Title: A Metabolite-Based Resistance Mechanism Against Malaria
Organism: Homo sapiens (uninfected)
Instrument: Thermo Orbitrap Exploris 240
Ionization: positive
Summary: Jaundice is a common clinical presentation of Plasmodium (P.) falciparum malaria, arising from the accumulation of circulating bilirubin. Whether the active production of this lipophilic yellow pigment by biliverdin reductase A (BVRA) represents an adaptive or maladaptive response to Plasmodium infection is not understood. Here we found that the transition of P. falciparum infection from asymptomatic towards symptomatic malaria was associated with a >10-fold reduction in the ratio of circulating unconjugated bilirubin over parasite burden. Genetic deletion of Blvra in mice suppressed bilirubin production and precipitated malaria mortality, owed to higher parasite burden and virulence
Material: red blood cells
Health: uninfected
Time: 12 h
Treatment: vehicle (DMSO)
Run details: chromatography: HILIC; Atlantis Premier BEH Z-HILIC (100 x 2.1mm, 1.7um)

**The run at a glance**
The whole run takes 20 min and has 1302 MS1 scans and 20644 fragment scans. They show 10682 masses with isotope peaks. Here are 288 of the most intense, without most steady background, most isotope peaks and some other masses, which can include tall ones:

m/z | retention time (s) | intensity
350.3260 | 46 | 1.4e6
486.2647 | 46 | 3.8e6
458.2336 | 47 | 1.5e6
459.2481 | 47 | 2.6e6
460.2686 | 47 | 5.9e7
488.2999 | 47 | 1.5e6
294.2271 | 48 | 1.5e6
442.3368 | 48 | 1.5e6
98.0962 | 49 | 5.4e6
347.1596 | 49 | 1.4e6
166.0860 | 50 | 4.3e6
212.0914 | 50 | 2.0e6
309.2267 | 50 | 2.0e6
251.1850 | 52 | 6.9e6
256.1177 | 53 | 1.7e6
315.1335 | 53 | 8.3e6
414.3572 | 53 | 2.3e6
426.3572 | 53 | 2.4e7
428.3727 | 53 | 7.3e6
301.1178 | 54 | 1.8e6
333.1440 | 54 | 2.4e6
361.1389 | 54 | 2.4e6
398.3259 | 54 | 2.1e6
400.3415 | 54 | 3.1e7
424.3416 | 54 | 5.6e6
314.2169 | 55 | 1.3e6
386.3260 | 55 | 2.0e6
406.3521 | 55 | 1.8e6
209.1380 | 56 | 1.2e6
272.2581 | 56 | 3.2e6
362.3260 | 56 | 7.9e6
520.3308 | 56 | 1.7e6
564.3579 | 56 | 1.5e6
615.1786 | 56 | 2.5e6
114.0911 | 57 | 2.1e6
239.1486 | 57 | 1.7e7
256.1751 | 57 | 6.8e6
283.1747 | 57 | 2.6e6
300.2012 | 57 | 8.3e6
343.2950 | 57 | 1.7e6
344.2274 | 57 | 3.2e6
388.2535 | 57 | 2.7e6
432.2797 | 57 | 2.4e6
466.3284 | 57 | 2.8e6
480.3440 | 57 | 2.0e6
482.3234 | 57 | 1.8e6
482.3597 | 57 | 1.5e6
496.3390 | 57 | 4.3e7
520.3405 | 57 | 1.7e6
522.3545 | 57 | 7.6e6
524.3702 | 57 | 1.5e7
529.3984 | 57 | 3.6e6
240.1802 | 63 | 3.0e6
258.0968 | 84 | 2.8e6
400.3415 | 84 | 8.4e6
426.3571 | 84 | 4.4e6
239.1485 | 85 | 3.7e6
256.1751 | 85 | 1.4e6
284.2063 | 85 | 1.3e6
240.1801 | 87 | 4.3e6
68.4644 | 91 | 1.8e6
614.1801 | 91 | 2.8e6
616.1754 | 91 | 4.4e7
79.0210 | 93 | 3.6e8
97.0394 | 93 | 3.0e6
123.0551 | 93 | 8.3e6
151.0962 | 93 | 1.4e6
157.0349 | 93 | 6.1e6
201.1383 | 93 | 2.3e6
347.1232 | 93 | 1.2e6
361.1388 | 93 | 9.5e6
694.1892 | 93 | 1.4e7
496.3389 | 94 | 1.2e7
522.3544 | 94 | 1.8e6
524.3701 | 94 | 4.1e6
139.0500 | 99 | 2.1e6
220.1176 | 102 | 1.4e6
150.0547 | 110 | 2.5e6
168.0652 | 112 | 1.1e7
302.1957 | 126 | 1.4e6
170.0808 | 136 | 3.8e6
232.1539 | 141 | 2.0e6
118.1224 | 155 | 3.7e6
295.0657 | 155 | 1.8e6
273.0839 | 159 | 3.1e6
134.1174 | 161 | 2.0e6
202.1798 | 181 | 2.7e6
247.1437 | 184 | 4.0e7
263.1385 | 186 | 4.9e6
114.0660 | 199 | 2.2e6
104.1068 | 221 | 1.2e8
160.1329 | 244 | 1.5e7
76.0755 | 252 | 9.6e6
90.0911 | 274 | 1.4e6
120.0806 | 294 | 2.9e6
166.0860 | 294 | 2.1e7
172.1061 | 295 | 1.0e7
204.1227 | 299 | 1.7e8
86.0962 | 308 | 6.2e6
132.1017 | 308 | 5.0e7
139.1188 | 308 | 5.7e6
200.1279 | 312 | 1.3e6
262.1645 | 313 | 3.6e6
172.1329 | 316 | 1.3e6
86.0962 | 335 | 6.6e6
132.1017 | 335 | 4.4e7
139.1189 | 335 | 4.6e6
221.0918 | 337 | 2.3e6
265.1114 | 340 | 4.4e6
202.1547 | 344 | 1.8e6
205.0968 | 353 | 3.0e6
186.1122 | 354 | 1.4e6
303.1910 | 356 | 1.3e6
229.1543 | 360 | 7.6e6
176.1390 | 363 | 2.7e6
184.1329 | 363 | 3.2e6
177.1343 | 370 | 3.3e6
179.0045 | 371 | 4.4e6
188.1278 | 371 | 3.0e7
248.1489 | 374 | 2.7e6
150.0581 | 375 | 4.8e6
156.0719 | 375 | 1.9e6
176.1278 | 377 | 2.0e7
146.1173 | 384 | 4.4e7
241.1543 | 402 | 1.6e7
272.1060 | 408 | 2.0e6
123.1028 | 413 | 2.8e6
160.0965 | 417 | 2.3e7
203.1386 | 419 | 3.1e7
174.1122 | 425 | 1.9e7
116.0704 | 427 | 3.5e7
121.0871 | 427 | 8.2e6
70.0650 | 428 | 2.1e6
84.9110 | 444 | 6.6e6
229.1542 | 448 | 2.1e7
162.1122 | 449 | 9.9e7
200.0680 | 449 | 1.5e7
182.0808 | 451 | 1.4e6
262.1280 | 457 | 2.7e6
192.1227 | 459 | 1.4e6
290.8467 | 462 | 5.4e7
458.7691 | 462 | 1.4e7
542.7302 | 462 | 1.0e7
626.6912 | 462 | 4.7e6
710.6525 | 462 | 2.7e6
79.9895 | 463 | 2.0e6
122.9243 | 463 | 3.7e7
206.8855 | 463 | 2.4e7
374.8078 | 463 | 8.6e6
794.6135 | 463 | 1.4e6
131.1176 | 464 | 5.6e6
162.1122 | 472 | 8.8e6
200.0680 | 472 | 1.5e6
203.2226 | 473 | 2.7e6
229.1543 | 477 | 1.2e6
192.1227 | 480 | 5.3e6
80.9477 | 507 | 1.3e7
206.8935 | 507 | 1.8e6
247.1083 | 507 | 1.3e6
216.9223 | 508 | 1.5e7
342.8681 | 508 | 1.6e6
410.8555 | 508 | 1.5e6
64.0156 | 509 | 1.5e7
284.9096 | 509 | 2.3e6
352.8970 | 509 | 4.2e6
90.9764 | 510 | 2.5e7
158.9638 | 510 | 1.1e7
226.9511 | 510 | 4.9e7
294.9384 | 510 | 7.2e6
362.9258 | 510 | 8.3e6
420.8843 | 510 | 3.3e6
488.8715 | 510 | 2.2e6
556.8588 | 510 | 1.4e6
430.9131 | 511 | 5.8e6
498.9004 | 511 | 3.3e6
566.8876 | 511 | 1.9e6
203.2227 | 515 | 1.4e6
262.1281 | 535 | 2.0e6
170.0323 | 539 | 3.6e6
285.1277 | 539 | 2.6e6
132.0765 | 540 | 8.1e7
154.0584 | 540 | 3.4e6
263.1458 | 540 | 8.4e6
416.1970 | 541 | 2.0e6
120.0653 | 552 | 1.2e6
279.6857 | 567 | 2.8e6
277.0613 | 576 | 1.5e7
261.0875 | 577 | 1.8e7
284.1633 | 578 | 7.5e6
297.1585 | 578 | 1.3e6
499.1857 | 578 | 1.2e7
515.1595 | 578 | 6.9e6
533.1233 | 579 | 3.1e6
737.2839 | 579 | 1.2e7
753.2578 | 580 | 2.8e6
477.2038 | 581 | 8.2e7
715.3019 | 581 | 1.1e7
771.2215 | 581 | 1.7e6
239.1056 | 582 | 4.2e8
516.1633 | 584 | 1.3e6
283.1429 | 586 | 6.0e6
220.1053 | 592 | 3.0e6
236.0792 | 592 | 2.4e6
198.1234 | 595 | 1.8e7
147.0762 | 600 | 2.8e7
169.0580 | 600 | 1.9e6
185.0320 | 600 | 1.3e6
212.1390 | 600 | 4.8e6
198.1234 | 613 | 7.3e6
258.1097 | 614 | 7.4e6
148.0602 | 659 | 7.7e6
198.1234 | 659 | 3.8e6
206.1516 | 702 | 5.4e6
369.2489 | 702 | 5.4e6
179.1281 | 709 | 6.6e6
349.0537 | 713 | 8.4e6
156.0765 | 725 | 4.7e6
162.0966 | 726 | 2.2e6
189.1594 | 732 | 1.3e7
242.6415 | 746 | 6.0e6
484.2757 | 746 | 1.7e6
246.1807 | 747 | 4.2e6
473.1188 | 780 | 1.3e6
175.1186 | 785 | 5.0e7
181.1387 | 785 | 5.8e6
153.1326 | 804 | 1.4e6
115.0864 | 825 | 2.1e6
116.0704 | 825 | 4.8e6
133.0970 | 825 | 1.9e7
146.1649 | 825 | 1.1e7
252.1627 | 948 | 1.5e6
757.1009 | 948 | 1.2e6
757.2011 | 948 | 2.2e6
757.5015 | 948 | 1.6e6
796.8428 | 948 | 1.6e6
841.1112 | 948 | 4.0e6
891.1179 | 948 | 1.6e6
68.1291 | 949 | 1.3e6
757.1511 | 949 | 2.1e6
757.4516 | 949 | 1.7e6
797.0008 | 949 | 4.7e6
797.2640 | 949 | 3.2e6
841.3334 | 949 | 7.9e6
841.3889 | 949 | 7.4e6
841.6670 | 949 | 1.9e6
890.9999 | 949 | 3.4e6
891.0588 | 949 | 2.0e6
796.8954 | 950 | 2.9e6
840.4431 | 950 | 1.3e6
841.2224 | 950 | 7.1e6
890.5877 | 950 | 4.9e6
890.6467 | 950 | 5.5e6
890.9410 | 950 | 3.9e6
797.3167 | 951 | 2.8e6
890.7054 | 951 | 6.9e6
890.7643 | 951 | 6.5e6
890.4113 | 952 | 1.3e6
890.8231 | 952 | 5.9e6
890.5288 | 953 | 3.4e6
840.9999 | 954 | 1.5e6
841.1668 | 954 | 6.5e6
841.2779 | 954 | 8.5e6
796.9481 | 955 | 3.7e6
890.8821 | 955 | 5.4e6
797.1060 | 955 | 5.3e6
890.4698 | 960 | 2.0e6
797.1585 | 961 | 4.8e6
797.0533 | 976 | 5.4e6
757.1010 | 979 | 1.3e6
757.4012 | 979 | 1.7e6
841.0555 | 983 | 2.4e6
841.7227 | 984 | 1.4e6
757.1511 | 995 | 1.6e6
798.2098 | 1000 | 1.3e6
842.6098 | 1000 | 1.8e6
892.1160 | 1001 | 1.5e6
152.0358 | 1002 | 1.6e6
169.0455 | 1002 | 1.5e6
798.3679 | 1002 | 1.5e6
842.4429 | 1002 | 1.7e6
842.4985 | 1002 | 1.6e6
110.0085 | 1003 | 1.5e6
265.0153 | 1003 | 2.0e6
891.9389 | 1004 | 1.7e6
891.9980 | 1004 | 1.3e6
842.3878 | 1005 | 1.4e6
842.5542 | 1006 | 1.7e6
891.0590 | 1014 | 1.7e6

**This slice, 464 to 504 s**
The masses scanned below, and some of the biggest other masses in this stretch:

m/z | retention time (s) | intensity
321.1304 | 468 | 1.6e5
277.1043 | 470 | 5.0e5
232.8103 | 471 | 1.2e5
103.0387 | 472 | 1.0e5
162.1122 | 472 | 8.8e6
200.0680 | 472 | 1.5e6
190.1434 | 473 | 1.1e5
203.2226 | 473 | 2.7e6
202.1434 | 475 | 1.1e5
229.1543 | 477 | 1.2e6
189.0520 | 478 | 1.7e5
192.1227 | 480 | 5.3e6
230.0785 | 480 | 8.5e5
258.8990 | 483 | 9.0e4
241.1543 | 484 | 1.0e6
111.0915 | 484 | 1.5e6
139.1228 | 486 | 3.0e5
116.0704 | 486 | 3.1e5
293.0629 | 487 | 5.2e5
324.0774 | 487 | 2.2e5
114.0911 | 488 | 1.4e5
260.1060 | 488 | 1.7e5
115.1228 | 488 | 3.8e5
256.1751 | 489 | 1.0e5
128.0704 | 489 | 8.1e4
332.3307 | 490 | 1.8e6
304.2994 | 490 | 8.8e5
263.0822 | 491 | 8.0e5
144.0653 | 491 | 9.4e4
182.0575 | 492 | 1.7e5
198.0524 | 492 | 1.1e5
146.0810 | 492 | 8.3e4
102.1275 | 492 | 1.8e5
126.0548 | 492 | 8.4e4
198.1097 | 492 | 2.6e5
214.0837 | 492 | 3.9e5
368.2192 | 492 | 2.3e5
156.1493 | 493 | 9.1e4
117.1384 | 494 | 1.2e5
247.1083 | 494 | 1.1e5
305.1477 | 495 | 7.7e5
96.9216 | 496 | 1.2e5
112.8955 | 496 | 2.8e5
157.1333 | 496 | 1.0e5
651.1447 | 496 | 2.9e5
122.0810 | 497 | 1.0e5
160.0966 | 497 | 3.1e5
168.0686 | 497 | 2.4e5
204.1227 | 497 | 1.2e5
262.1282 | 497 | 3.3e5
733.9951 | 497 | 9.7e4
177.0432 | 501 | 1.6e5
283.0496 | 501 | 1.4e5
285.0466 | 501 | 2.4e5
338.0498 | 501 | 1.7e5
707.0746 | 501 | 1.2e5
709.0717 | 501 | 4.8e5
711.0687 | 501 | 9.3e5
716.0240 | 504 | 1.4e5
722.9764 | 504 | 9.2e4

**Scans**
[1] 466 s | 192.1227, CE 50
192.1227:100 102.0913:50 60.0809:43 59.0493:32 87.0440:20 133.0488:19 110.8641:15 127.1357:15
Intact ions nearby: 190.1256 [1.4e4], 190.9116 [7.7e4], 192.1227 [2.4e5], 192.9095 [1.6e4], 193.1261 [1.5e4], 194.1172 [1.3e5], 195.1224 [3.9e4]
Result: Composition C8H18NO4+; not identified further. (p = 1.00).
Peak formulas, by exact mass: 192.1227 = C8H18NO4+ precursor | 133.0488 = C5H9O4+ loss of C3H9N | 102.0913 = C5H12NO+ loss of C3H6O3 | 87.0440 = C4H7O2+ | 60.0809 = C3H10N+ | 59.0493 = C3H7O+

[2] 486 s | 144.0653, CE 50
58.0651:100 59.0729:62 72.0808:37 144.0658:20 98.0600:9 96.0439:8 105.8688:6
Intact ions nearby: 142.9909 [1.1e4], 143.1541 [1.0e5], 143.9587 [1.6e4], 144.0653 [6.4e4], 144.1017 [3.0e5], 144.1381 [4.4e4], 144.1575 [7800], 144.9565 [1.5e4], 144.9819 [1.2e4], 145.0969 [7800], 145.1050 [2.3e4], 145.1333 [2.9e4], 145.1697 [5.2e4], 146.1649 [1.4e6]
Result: Composition C6H10NO3+; not identified further. (p = 0.94).
Peak formulas, by exact mass: 144.0658 = C6H10NO3+ precursor | 98.0600 = C5H8NO+ loss of CH2O2 | 96.0439 = C5H6NO+ loss of CH4O2 | 72.0808 = C4H10N+ loss of C2O3 | 58.0651 = C3H8N+ loss of C3H2O3

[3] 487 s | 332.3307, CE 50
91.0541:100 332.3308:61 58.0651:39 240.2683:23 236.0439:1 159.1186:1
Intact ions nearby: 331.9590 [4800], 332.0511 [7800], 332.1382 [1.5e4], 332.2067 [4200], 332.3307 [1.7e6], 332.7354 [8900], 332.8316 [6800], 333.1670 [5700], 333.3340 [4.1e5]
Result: Composition C23H42N+; not identified further. (p = 1.00). Likely class: Benzene and substituted derivatives.
Peak formulas, by exact mass: 332.3308 = C23H42N+ precursor | 240.2683 = C16H34N+ loss of C7H8 | 91.0541 = C7H7+ | 58.0651 = C3H8N+

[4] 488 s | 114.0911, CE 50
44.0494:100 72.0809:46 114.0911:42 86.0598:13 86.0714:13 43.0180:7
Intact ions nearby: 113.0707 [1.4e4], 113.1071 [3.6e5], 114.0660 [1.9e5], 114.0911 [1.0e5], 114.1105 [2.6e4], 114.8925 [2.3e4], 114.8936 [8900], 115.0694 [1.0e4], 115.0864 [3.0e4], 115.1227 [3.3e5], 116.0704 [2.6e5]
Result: Composition C6H12NO+; not identified further. (p = 0.97).
Peak formulas, by exact mass: 114.0911 = C6H12NO+ precursor | 86.0598 = C4H8NO+ loss of C2H4 | 72.0809 = C4H10N+ loss of C2H2O | 44.0494 = C2H6N+ loss of C4H6O | 43.0180 = C2H3O+ loss of C4H9N

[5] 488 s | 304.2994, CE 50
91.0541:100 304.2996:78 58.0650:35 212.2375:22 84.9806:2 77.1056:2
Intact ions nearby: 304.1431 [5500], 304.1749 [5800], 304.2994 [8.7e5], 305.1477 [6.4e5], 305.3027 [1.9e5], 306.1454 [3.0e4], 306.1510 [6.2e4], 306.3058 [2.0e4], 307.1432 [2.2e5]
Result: Composition C21H38N+; not identified further. (p = 1.00).
Peak formulas, by exact mass: 304.2996 = C21H38N+ precursor | 212.2375 = C14H30N+ loss of C7H8 | 91.0541 = C7H7+ | 58.0650 = C3H8N+

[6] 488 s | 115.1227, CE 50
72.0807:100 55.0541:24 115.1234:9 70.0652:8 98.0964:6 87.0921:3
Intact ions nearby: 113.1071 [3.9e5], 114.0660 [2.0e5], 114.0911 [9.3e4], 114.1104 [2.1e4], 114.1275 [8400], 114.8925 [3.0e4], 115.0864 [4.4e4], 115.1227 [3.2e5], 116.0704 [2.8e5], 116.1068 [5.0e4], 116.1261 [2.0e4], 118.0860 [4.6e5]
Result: Ion C6H15N2+, likely [M+H]+ of C6H14N2; structure open. (p = 0.74).
Candidates for C6H14N2 [M+H]+, with the chance of each: 5% 2,4,5-trimethylimidazolidine, CC1NC(C)C(C)N1 | 4% 2-methyl-1,3-diazepane, CC1NCCCCN1 | 4% N'-ethenylbutane-1,4-diamine, C=CNCCCCN | 3% 2-(aziridin-1-yl)-2-methylpropan-1-amine, CC(C)(CN)N1CC1 | 84% not listed
Peak formulas, by exact mass: 115.1234 = C6H15N2+ precursor | 98.0964 = C6H12N+ loss of NH3 | 72.0807 = C4H10N+ loss of C2H5N | 70.0652 = C4H8N+ loss of C2H7N | 55.0541 = C4H7+ loss of C2H8N2

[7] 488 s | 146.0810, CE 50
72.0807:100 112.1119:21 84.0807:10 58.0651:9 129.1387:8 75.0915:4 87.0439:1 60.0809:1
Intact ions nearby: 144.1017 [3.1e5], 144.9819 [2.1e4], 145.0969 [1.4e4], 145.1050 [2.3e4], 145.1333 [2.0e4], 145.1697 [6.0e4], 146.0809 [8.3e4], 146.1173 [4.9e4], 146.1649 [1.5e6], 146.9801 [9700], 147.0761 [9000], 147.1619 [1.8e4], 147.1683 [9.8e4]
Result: Ion C6H12NO3+, likely [M+H]+ of C6H11NO3; structure open. (p = 0.97). Likely class: Carboxylic acids and derivatives.
Peak formulas, by exact mass: 84.0807 = C5H10N+ loss of CH2O3 | 72.0807 = C4H10N+ loss of C2H2O3 | 58.0651 = C3H8N+ loss of C3H4O3

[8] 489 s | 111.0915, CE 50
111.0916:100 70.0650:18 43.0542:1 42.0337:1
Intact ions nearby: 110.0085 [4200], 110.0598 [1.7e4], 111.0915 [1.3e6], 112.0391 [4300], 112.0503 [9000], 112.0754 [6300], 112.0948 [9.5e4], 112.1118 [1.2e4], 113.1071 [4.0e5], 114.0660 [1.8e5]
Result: Composition C6H11N2+; not identified further. (p = 0.99).
Peak formulas, by exact mass: 111.0916 = C6H11N2+ precursor | 70.0650 = C4H8N+ loss of C2H3N | 43.0542 = C3H7+ loss of C3H4N2 | 42.0337 = C2H4N+ loss of C4H7N

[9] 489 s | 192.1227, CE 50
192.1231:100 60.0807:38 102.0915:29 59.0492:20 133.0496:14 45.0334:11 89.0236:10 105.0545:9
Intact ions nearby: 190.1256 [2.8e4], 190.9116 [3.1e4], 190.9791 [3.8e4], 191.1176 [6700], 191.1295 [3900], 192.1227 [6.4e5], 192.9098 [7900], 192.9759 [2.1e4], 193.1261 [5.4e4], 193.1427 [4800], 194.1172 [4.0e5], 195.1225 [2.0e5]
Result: Composition C8H18NO4+; not identified further. (p = 1.00).
Peak formulas, by exact mass: 192.1231 = C8H18NO4+ precursor | 133.0496 = C5H9O4+ loss of C3H9N | 105.0545 = C4H9O3+ loss of C4H9NO | 102.0915 = C5H12NO+ loss of C3H6O3 | 89.0236 = C3H5O3+ | 60.0807 = C3H10N+ | 59.0492 = C3H7O+ | 45.0334 = C2H5O+

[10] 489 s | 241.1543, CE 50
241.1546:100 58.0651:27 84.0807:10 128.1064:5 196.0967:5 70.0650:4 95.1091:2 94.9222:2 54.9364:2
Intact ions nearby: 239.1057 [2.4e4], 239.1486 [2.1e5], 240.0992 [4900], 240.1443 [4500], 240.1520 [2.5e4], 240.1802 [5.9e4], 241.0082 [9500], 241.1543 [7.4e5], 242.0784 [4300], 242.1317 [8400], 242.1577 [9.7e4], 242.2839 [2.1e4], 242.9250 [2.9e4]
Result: Composition C12H21N2O3+; not identified further. (p = 1.00). Likely class: Carboxylic acids and derivatives.
Peak formulas, by exact mass: 241.1546 = C12H21N2O3+ precursor | 196.0967 = C10H14NO3+ loss of C2H7N | 128.1064 = C7H14NO+ | 84.0807 = C5H10N+ | 70.0650 = C4H8N+ | 58.0651 = C3H8N+

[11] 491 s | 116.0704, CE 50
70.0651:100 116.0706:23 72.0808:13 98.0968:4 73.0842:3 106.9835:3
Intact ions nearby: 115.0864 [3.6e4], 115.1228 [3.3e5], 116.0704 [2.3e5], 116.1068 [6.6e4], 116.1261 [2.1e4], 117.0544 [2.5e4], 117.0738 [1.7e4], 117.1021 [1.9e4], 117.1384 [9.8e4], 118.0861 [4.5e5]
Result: [M+H]+ of C5H9NO2: Proline, O=C(O)C1CCCN1. (p = 0.96). Likely class: Carboxylic acids and derivatives.
Candidates for C5H9NO2 [M+H]+, with the chance of each: 96% Proline, O=C(O)C1CCCN1 | 4% not listed
Peak formulas, by exact mass: 116.0706 = C5H10NO2+ precursor | 72.0808 = C4H10N+ loss of CO2 | 70.0651 = C4H8N+ pyrrolinium (proline/pyrrolidine immonium)

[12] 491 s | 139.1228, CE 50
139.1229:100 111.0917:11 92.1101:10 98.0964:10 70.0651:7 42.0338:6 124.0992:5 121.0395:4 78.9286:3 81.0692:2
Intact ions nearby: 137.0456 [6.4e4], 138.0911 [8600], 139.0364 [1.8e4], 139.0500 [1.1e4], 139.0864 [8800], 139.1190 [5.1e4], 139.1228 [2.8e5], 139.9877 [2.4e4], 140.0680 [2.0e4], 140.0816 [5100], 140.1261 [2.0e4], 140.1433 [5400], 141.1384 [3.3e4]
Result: Composition C8H15N2+; not identified further. (p = 1.00).
Peak formulas, by exact mass: 139.1229 = C8H15N2+ precursor | 111.0917 = C6H11N2+ loss of C2H4 | 98.0964 = C6H12N+ loss of C2H3N | 81.0692 = C6H9+ loss of C2H6N2 | 70.0651 = C4H8N+ loss of C4H7N | 42.0338 = C2H4N+ loss of C6H11N

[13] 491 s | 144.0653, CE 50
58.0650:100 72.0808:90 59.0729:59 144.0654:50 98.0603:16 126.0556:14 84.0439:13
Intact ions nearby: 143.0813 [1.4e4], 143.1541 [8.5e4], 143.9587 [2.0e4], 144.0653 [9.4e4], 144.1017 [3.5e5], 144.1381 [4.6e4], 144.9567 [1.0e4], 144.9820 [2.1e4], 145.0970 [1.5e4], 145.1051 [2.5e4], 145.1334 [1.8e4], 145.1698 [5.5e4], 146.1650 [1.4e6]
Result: Composition C6H10NO3+; not identified further. (p = 0.94).
Peak formulas, by exact mass: 144.0654 = C6H10NO3+ precursor | 126.0556 = C6H8NO2+ loss of H2O | 98.0603 = C5H8NO+ loss of CH2O2 | 84.0439 = C4H6NO+ loss of C2H4O2 | 72.0808 = C4H10N+ loss of C2O3 | 58.0650 = C3H8N+ loss of C3H2O3

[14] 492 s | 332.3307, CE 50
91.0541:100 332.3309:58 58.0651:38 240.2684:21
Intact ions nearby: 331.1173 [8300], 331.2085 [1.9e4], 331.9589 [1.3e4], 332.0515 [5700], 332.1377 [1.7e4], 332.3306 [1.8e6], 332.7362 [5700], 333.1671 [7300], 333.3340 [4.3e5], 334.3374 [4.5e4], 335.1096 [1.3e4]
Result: [M]+ of C23H42N: Benzyl-dimethyl-tetradecylammonium, CCCCCCCCCCCCCC[N+](C)(C)Cc1ccccc1, or an isomer much like it. (p = 0.97). Likely class: Benzene and substituted derivatives.
Peak formulas, by exact mass: 332.3309 = C23H42N+ precursor | 240.2684 = C16H34N+ loss of C7H8 | 91.0541 = C7H7+ | 58.0651 = C3H8N+

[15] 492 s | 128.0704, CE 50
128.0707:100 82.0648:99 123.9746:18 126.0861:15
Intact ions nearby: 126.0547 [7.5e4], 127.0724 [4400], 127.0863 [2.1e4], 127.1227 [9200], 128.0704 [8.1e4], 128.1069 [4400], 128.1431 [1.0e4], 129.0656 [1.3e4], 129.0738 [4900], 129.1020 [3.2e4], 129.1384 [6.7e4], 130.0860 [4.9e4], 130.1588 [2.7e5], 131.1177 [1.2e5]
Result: Composition C6H10NO2+; not identified further. (p = 0.98). Likely class: Carboxylic acids and derivatives.
Candidates for C6H9NO2 [M+H]+, with the chance of each: 8% 4-Methylene-proline, C=C1CNC(C(=O)O)C1 | 4% 2,3,4,5-tetrahydropyridine-2-carboxylic acid, O=C(O)C1CCCC=N1 | 88% not listed
Peak formulas, by exact mass: 128.0707 = C6H10NO2+ precursor | 82.0648 = C5H8N+ loss of CH2O2

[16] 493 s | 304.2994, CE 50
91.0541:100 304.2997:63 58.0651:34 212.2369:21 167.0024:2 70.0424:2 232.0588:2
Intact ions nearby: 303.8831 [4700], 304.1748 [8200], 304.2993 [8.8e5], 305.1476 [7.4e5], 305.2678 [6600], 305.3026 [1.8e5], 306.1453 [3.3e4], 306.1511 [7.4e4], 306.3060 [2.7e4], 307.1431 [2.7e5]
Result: Composition C21H38N+; not identified further. (p = 1.00). Likely class: Benzene and substituted derivatives.
Peak formulas, by exact mass: 304.2997 = C21H38N+ precursor | 212.2369 = C14H30N+ loss of C7H8 | 91.0541 = C7H7+ | 58.0651 = C3H8N+

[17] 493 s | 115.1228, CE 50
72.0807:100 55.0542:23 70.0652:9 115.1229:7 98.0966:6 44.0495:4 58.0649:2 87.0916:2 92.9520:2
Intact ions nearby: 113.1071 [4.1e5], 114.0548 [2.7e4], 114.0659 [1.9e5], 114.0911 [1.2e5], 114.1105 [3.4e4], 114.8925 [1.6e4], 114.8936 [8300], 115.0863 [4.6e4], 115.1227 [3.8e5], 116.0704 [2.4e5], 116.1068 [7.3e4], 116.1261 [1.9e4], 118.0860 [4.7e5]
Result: Ion C6H15N2+, likely [M+H]+ of C6H14N2; structure open. (p = 0.74).
Candidates for C6H14N2 [M+H]+, with the chance of each: 5% 2,4,5-trimethylimidazolidine, CC1NC(C)C(C)N1 | 4% 2-methyl-1,3-diazepane, CC1NCCCCN1 | 4% N'-ethenylbutane-1,4-diamine, C=CNCCCCN | 3% 2-(aziridin-1-yl)-2-methylpropan-1-amine, CC(C)(CN)N1CC1 | 84% not listed
Peak formulas, by exact mass: 115.1229 = C6H15N2+ precursor | 98.0966 = C6H12N+ loss of NH3 | 72.0807 = C4H10N+ loss of C2H5N | 70.0652 = C4H8N+ loss of C2H7N | 55.0542 = C4H7+ loss of C2H8N2

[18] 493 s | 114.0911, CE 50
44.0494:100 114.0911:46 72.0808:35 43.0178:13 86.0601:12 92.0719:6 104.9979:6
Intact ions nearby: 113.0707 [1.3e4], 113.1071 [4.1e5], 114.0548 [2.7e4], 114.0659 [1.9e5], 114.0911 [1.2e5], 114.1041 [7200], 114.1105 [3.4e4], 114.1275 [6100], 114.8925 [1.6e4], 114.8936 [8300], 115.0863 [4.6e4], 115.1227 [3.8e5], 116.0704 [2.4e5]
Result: Composition C6H12NO+; not identified further. (p = 0.97).
Peak formulas, by exact mass: 114.0911 = C6H12NO+ precursor | 86.0601 = C4H8NO+ loss of C2H4 | 72.0808 = C4H10N+ loss of C2H2O | 44.0494 = C2H6N+ loss of C4H6O | 43.0178 = C2H3O+ loss of C4H9N

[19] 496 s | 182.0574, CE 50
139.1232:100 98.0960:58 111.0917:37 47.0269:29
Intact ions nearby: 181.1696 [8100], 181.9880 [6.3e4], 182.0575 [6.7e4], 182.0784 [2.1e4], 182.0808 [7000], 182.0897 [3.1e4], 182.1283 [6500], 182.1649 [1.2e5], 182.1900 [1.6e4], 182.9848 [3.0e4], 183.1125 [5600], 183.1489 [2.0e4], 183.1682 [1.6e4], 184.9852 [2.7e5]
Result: Composition C7H13KNO2+; not identified further. This ion alone may not settle the call. Some main peaks are unassigned, so the spectrum may be mixed. The spectrum may be mixed.

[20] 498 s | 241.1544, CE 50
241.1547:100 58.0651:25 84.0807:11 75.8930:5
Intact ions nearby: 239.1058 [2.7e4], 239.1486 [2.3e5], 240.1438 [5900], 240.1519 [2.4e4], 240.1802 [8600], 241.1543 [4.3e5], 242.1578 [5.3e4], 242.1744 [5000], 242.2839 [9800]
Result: Ion formula probably C12H21N2O3+. (p = 0.89).
Peak formulas, by exact mass: 241.1547 = C12H21N2O3+ precursor | 84.0807 = C5H10N+ | 58.0651 = C3H8N+

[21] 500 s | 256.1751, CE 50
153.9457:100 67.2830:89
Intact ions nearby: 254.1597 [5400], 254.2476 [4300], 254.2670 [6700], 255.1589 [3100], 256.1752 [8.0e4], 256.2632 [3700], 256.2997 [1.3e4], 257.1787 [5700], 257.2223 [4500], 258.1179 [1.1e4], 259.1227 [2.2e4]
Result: Composition C10H26NO6+; not identified further. This ion alone may not settle the call. Some main peaks are unassigned, so the spectrum may be mixed.

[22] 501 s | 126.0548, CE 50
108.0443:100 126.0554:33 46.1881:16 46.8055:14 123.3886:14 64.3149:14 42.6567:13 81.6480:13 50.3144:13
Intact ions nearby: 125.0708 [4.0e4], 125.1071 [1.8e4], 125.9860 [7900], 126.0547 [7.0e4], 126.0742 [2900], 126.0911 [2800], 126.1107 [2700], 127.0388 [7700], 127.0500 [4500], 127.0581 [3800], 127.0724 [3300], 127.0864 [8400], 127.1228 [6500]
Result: Composition C6H8NO2+; not identified further. This scan alone may not settle the call. (p = 0.97).
Peak formulas, by exact mass: 126.0554 = C6H8NO2+ precursor | 108.0443 = C6H6NO+ loss of H2O

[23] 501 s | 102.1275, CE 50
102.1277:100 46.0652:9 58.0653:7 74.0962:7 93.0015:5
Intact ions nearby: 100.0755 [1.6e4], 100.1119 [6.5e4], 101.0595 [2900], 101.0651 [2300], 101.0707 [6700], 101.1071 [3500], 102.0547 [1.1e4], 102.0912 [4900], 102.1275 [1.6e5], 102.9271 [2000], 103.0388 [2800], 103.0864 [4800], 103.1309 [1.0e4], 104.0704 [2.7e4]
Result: Ion C6H16N+, likely [M+H]+ of C6H15N; structure open. (p = 0.85).
Candidates for C6H15N [M+H]+, with the chance of each: 41% Triethylamine, CCN(CC)CC | 23% hexylamine, CCCCCCN | 8% methanidyl(pentan-2-yl)azanium, [CH2-][NH2+]C(C)CCC | 28% not listed
Peak formulas, by exact mass: 102.1277 = C6H16N+ precursor | 74.0962 = C4H12N+ loss of C2H4 | 58.0653 = C3H8N+ loss of C3H8 | 46.0652 = C2H8N+ loss of C4H8

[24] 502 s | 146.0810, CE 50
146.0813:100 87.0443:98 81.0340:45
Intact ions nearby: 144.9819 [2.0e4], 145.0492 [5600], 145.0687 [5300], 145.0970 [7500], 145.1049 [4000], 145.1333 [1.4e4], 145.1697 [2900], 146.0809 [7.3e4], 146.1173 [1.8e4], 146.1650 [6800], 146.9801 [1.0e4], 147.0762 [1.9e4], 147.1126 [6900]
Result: Composition C6H12NO3+; not identified further. This scan alone may not settle the call. (p = 0.98).
Peak formulas, by exact mass: 146.0813 = C6H12NO3+ precursor | 87.0443 = C4H7O2+ loss of C2H5NO | 81.0340 = C5H5O+

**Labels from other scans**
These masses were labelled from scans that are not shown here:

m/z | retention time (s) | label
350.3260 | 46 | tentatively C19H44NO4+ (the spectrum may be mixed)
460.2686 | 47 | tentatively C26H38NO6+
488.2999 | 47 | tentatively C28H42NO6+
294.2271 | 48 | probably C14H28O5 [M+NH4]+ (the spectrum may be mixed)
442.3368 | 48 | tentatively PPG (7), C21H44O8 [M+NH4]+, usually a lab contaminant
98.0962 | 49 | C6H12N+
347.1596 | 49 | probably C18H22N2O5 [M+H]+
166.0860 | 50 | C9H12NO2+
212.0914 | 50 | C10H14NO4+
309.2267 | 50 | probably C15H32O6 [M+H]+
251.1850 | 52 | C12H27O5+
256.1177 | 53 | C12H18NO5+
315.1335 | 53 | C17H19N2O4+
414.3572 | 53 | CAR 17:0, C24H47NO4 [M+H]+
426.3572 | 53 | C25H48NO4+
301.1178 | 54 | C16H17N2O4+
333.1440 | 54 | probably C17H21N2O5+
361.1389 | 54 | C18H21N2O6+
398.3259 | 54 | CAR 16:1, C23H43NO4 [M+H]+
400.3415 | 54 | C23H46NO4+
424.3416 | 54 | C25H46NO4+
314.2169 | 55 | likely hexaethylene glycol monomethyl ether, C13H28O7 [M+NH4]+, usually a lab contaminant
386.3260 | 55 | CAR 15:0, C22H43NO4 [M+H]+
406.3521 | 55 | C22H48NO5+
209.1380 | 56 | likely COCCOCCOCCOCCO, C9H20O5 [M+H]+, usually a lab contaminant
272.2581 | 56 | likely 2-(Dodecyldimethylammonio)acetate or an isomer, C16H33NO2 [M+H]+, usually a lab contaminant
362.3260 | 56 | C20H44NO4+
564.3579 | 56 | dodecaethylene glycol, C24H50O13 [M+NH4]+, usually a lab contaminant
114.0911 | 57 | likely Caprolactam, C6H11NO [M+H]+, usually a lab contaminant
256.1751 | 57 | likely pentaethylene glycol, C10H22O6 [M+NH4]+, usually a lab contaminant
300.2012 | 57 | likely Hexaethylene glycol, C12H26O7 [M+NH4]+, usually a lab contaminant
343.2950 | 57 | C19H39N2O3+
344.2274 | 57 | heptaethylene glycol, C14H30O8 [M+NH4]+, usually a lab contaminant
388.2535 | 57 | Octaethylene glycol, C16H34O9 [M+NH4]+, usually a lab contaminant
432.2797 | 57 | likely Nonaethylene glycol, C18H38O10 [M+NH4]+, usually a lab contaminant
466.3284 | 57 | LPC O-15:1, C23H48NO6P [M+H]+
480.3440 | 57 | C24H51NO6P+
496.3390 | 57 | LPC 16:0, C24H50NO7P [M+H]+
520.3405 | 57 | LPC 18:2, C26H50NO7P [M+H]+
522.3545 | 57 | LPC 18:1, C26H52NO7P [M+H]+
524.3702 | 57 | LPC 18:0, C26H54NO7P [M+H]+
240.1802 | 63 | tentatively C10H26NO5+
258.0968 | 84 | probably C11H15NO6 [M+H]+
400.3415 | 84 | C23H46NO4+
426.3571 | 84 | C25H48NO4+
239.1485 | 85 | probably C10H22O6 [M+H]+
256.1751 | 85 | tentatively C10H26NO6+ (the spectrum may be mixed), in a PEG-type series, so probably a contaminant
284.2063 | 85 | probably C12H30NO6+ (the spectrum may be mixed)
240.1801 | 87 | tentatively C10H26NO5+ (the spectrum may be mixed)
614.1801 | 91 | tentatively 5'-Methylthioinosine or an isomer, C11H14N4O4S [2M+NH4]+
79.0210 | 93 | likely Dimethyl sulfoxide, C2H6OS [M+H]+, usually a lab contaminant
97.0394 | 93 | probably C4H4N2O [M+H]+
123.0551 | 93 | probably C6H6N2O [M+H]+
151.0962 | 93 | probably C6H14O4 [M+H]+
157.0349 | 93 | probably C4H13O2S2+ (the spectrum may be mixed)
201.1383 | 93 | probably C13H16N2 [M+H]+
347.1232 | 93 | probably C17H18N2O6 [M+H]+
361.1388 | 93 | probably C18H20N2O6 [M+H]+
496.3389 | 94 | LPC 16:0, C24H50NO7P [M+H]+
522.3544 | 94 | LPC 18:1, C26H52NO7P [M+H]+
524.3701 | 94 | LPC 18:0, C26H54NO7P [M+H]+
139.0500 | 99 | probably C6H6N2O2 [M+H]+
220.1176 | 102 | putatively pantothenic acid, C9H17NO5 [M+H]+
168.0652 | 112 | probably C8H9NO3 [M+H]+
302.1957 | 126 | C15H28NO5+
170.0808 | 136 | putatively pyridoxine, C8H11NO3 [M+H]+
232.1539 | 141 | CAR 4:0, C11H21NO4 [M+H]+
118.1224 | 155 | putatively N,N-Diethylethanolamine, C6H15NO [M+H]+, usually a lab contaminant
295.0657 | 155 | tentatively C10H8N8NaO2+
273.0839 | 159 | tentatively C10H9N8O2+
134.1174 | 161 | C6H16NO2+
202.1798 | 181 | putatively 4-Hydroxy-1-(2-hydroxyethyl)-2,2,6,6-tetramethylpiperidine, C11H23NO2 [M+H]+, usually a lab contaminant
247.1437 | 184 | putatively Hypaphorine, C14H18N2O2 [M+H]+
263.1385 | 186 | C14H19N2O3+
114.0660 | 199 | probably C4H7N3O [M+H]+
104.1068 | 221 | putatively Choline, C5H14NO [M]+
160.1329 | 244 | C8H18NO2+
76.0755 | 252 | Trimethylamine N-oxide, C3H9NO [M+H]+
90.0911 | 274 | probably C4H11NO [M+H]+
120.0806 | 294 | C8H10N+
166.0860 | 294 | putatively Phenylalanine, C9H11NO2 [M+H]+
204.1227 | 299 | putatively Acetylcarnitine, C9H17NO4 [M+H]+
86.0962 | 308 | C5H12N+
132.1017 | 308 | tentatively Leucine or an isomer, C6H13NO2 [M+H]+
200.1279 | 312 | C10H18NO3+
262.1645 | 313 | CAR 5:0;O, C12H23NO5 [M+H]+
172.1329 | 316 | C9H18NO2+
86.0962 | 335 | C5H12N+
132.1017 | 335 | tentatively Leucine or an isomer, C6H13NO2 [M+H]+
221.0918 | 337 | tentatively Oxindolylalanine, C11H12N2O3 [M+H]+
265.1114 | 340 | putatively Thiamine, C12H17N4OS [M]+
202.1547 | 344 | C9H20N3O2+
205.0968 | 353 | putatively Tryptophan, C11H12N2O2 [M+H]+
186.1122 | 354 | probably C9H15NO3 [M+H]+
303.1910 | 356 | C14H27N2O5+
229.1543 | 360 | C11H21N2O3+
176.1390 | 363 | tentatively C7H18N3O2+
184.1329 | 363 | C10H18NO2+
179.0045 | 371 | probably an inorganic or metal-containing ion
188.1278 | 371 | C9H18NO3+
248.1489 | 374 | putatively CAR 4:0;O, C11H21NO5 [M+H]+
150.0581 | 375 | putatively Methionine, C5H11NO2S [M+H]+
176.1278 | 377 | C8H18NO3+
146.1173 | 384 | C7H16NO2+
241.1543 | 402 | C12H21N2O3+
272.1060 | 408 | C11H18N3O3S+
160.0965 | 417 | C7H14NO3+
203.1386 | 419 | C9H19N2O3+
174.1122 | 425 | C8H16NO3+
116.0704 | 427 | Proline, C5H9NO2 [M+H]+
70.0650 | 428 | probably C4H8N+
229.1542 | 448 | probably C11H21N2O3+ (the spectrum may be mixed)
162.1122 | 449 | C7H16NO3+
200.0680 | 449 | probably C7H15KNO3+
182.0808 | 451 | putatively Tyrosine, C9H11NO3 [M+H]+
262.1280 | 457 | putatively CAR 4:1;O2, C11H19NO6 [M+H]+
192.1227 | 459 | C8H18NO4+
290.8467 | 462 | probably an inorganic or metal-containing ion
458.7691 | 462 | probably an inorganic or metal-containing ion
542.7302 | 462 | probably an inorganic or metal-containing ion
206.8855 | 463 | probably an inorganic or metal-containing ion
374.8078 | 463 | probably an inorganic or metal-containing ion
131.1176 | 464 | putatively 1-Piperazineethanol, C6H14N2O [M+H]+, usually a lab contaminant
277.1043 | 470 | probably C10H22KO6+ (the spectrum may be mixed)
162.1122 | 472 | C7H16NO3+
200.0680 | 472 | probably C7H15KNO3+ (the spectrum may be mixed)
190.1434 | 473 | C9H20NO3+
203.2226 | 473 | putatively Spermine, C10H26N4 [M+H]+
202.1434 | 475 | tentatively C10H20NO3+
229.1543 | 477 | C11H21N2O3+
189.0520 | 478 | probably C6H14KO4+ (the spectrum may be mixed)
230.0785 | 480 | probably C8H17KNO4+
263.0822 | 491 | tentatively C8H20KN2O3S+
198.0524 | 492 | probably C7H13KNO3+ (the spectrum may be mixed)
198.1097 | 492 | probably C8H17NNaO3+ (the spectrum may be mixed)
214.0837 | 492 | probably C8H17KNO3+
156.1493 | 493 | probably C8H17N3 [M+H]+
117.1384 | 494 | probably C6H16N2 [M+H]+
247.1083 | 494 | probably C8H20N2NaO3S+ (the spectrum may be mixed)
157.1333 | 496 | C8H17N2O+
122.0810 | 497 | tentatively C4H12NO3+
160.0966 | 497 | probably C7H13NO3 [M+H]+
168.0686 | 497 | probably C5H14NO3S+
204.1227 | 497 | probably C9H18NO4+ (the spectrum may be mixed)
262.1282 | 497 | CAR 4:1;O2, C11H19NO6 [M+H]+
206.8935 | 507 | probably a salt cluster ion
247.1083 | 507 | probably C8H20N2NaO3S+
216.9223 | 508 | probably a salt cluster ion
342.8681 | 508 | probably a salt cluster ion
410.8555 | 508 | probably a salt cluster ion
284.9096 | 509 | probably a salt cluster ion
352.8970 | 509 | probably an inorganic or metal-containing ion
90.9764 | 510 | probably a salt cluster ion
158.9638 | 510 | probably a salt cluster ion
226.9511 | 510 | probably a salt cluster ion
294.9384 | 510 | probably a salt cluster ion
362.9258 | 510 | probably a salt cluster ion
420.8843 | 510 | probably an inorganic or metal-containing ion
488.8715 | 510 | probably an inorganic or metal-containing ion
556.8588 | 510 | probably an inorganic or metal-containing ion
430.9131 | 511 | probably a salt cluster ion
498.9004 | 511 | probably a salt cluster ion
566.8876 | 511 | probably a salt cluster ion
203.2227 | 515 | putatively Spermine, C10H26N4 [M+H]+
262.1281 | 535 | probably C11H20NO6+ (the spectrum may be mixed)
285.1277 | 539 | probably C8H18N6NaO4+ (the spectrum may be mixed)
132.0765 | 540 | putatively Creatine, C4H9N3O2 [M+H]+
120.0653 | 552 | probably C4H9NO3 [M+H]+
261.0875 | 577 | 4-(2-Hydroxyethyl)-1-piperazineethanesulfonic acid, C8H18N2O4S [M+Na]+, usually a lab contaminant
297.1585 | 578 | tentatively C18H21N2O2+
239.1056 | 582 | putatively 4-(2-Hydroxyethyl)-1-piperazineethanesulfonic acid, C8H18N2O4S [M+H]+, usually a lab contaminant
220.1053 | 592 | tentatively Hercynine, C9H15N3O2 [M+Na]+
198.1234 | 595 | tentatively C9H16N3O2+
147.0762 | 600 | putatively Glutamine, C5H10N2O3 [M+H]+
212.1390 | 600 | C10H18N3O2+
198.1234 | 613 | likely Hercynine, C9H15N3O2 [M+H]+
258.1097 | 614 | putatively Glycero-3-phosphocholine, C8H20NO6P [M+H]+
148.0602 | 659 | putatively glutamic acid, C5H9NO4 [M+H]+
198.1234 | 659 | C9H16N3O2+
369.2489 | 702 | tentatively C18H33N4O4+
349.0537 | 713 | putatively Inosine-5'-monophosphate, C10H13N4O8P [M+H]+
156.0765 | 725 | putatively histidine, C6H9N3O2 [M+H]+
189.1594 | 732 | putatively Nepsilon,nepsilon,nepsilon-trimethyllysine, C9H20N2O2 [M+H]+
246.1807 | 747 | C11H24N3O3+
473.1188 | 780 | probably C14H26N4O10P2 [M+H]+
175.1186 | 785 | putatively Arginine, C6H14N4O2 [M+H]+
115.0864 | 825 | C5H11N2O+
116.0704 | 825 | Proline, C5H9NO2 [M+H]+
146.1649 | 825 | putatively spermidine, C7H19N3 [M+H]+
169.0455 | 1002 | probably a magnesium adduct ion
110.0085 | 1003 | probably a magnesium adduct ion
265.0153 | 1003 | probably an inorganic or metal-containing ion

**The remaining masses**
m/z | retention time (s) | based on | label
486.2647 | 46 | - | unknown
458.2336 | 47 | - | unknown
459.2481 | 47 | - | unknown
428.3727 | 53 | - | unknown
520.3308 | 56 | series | likely an ethoxylated polymer, one of a series with steps of C2H4O
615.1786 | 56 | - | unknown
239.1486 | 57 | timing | probably [M+H]+ of the molecule that gives 256.1751 (likely pentaethylene glycol), usually a lab contaminant
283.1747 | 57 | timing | probably [M+H]+ of the molecule that gives 300.2012 (likely Hexaethylene glycol), usually a lab contaminant
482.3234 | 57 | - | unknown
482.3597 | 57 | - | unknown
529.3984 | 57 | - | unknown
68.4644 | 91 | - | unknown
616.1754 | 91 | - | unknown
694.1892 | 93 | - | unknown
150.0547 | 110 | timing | probably [M+H-H2O]+ of the molecule that gives 168.0652 (C8H9NO3)
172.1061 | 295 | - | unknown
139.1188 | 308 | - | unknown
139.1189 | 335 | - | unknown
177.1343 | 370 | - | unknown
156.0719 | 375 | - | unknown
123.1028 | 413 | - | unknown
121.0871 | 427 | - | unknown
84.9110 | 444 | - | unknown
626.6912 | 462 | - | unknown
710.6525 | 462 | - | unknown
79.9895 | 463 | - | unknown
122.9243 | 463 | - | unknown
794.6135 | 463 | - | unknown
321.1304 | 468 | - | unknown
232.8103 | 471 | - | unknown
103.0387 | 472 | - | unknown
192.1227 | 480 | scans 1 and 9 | C8H18NO4+
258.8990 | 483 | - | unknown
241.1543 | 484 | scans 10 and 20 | C12H21N2O3+
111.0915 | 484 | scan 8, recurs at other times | C6H11N2+ (perhaps background, or a peak's tail)
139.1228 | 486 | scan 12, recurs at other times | C8H15N2+ (perhaps background, or a peak's tail)
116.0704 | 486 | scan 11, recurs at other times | Proline, C5H9NO2 [M+H]+ (perhaps background, or a peak's tail)
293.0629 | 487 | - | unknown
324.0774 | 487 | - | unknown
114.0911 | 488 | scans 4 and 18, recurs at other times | C6H12NO+ (perhaps background, or a peak's tail)
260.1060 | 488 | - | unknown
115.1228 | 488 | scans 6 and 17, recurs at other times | probably C6H14N2 [M+H]+ (perhaps background, or a peak's tail)
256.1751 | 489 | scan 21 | probably C10H26NO6+ (the spectrum may be mixed)
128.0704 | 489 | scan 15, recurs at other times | C6H10NO2+ (perhaps background, or a peak's tail)
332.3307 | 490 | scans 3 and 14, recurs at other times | Benzyl-dimethyl-tetradecylammonium or an isomer, C23H42N [M]+, usually a lab contaminant (perhaps background, or a peak's tail)
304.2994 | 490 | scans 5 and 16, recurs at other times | C21H38N+ (perhaps background, or a peak's tail)
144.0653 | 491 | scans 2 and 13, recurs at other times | C6H10NO3+ (perhaps background, or a peak's tail)
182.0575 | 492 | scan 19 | probably C7H13KNO2+ (the spectrum may be mixed)
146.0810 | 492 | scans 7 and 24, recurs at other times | probably C6H11NO3 [M+H]+ (perhaps background, or a peak's tail)
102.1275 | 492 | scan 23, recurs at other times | probably C6H15N [M+H]+ (perhaps background, or a peak's tail)
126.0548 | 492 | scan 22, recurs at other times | probably C6H8NO2+ (perhaps background, or a peak's tail)
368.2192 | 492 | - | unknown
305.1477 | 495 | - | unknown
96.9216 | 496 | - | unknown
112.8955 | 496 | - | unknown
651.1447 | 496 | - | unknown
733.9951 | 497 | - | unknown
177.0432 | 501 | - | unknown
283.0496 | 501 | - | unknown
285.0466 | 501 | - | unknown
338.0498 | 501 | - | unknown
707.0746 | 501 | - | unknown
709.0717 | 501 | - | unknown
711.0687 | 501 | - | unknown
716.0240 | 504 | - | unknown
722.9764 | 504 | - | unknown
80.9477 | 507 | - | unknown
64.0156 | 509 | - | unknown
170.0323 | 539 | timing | probably [M+K]+ of the molecule that gives 132.0765 (putatively Creatine)
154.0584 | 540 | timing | probably [M+Na]+ of the molecule that gives 132.0765 (putatively Creatine)
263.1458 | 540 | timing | probably [2M+H]+ of the molecule that gives 132.0765 (putatively Creatine)
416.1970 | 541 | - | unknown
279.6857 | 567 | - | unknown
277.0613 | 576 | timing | probably [M+K]+ of the molecule that gives 261.0875 (C8H18N2O4S), usually a lab contaminant
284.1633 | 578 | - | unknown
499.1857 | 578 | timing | probably [2M+Na]+ of the molecule that gives 261.0875 (C8H18N2O4S), usually a lab contaminant
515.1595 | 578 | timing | probably [2M+K]+ of the molecule that gives 261.0875 (C8H18N2O4S), usually a lab contaminant
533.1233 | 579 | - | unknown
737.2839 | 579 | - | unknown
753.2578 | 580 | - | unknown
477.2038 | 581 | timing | probably [2M+H]+ of the molecule that gives 239.1056 (C8H18N2O4S), usually a lab contaminant
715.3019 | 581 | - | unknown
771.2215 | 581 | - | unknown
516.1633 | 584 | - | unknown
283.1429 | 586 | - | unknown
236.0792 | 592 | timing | probably [M+K]+ of the molecule that gives 220.1053 (tentatively Hercynine)
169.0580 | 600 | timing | probably [M+Na]+ of the molecule that gives 147.0762 (putatively Glutamine)
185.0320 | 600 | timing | probably [M+K]+ of the molecule that gives 147.0762 (putatively Glutamine)
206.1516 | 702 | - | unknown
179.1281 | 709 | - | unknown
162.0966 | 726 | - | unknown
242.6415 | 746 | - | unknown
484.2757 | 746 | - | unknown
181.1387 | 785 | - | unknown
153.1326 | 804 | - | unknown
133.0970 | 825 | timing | probably [M+NH4]+ of the molecule that gives 116.0704 (Proline)
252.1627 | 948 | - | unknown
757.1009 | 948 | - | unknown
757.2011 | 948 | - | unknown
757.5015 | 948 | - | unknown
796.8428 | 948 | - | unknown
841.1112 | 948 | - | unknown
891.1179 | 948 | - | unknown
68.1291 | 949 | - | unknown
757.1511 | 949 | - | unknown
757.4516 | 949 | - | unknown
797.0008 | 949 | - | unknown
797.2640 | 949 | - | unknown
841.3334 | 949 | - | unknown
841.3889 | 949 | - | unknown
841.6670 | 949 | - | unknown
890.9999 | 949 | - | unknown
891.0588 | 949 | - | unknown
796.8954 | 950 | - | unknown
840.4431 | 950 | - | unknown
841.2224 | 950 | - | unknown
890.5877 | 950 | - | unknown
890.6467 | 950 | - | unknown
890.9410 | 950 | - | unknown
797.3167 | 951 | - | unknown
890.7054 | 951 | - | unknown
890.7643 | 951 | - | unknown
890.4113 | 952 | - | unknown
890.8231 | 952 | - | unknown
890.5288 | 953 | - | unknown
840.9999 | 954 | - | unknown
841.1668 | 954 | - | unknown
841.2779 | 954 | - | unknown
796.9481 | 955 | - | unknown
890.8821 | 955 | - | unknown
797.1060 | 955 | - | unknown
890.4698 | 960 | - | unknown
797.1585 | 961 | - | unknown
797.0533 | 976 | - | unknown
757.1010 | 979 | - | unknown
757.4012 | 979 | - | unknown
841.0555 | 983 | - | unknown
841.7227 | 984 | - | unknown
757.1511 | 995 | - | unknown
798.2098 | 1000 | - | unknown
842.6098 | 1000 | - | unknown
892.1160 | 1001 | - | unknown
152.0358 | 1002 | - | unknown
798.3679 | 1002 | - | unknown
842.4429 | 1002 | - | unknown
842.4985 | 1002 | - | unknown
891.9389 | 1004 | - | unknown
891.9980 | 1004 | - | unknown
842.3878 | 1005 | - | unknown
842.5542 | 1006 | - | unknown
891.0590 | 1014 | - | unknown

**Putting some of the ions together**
- At 57 s, 2 masses probably come from one molecule, likely Hexaethylene glycol (C12H26O7), usually a lab contaminant: 300.2012 [M+NH4]+ and 283.1747 [M+H]+.
- At 57 s, 2 masses probably come from one molecule, likely pentaethylene glycol (C10H22O6), usually a lab contaminant: 256.1751 [M+NH4]+ and 239.1486 [M+H]+.
- At 112 s, 2 masses probably come from one molecule, C8H9NO3: 168.0652 [M+H]+ and 150.0547 [M+H-H2O]+.
- At 540 s, 4 masses probably come from one molecule, putatively Creatine (C4H9N3O2): 132.0765 [M+H]+, 154.0584 [M+Na]+, 170.0323 [M+K]+ and 263.1458 [2M+H]+.
- At 577 s, 4 masses probably come from one molecule, 4-(2-Hydroxyethyl)-1-piperazineethanesulfonic acid (C8H18N2O4S), usually a lab contaminant: 261.0875 [M+Na]+, 277.0613 [M+K]+, 499.1857 [2M+Na]+ and 515.1595 [2M+K]+.
- At 582 s, 2 masses probably come from one molecule, putatively 4-(2-Hydroxyethyl)-1-piperazineethanesulfonic acid (C8H18N2O4S), usually a lab contaminant: 239.1056 [M+H]+ and 477.2038 [2M+H]+.
- At 592 s, 2 masses probably come from one molecule, tentatively Hercynine (C9H15N3O2): 220.1053 [M+Na]+ and 236.0792 [M+K]+.
- At 600 s, 3 masses probably come from one molecule, putatively Glutamine (C5H10N2O3): 147.0762 [M+H]+, 169.0580 [M+Na]+ and 185.0320 [M+K]+.
- At 825 s, 2 masses probably come from one molecule, Proline (C5H9NO2): 116.0704 [M+H]+ and 133.0970 [M+NH4]+.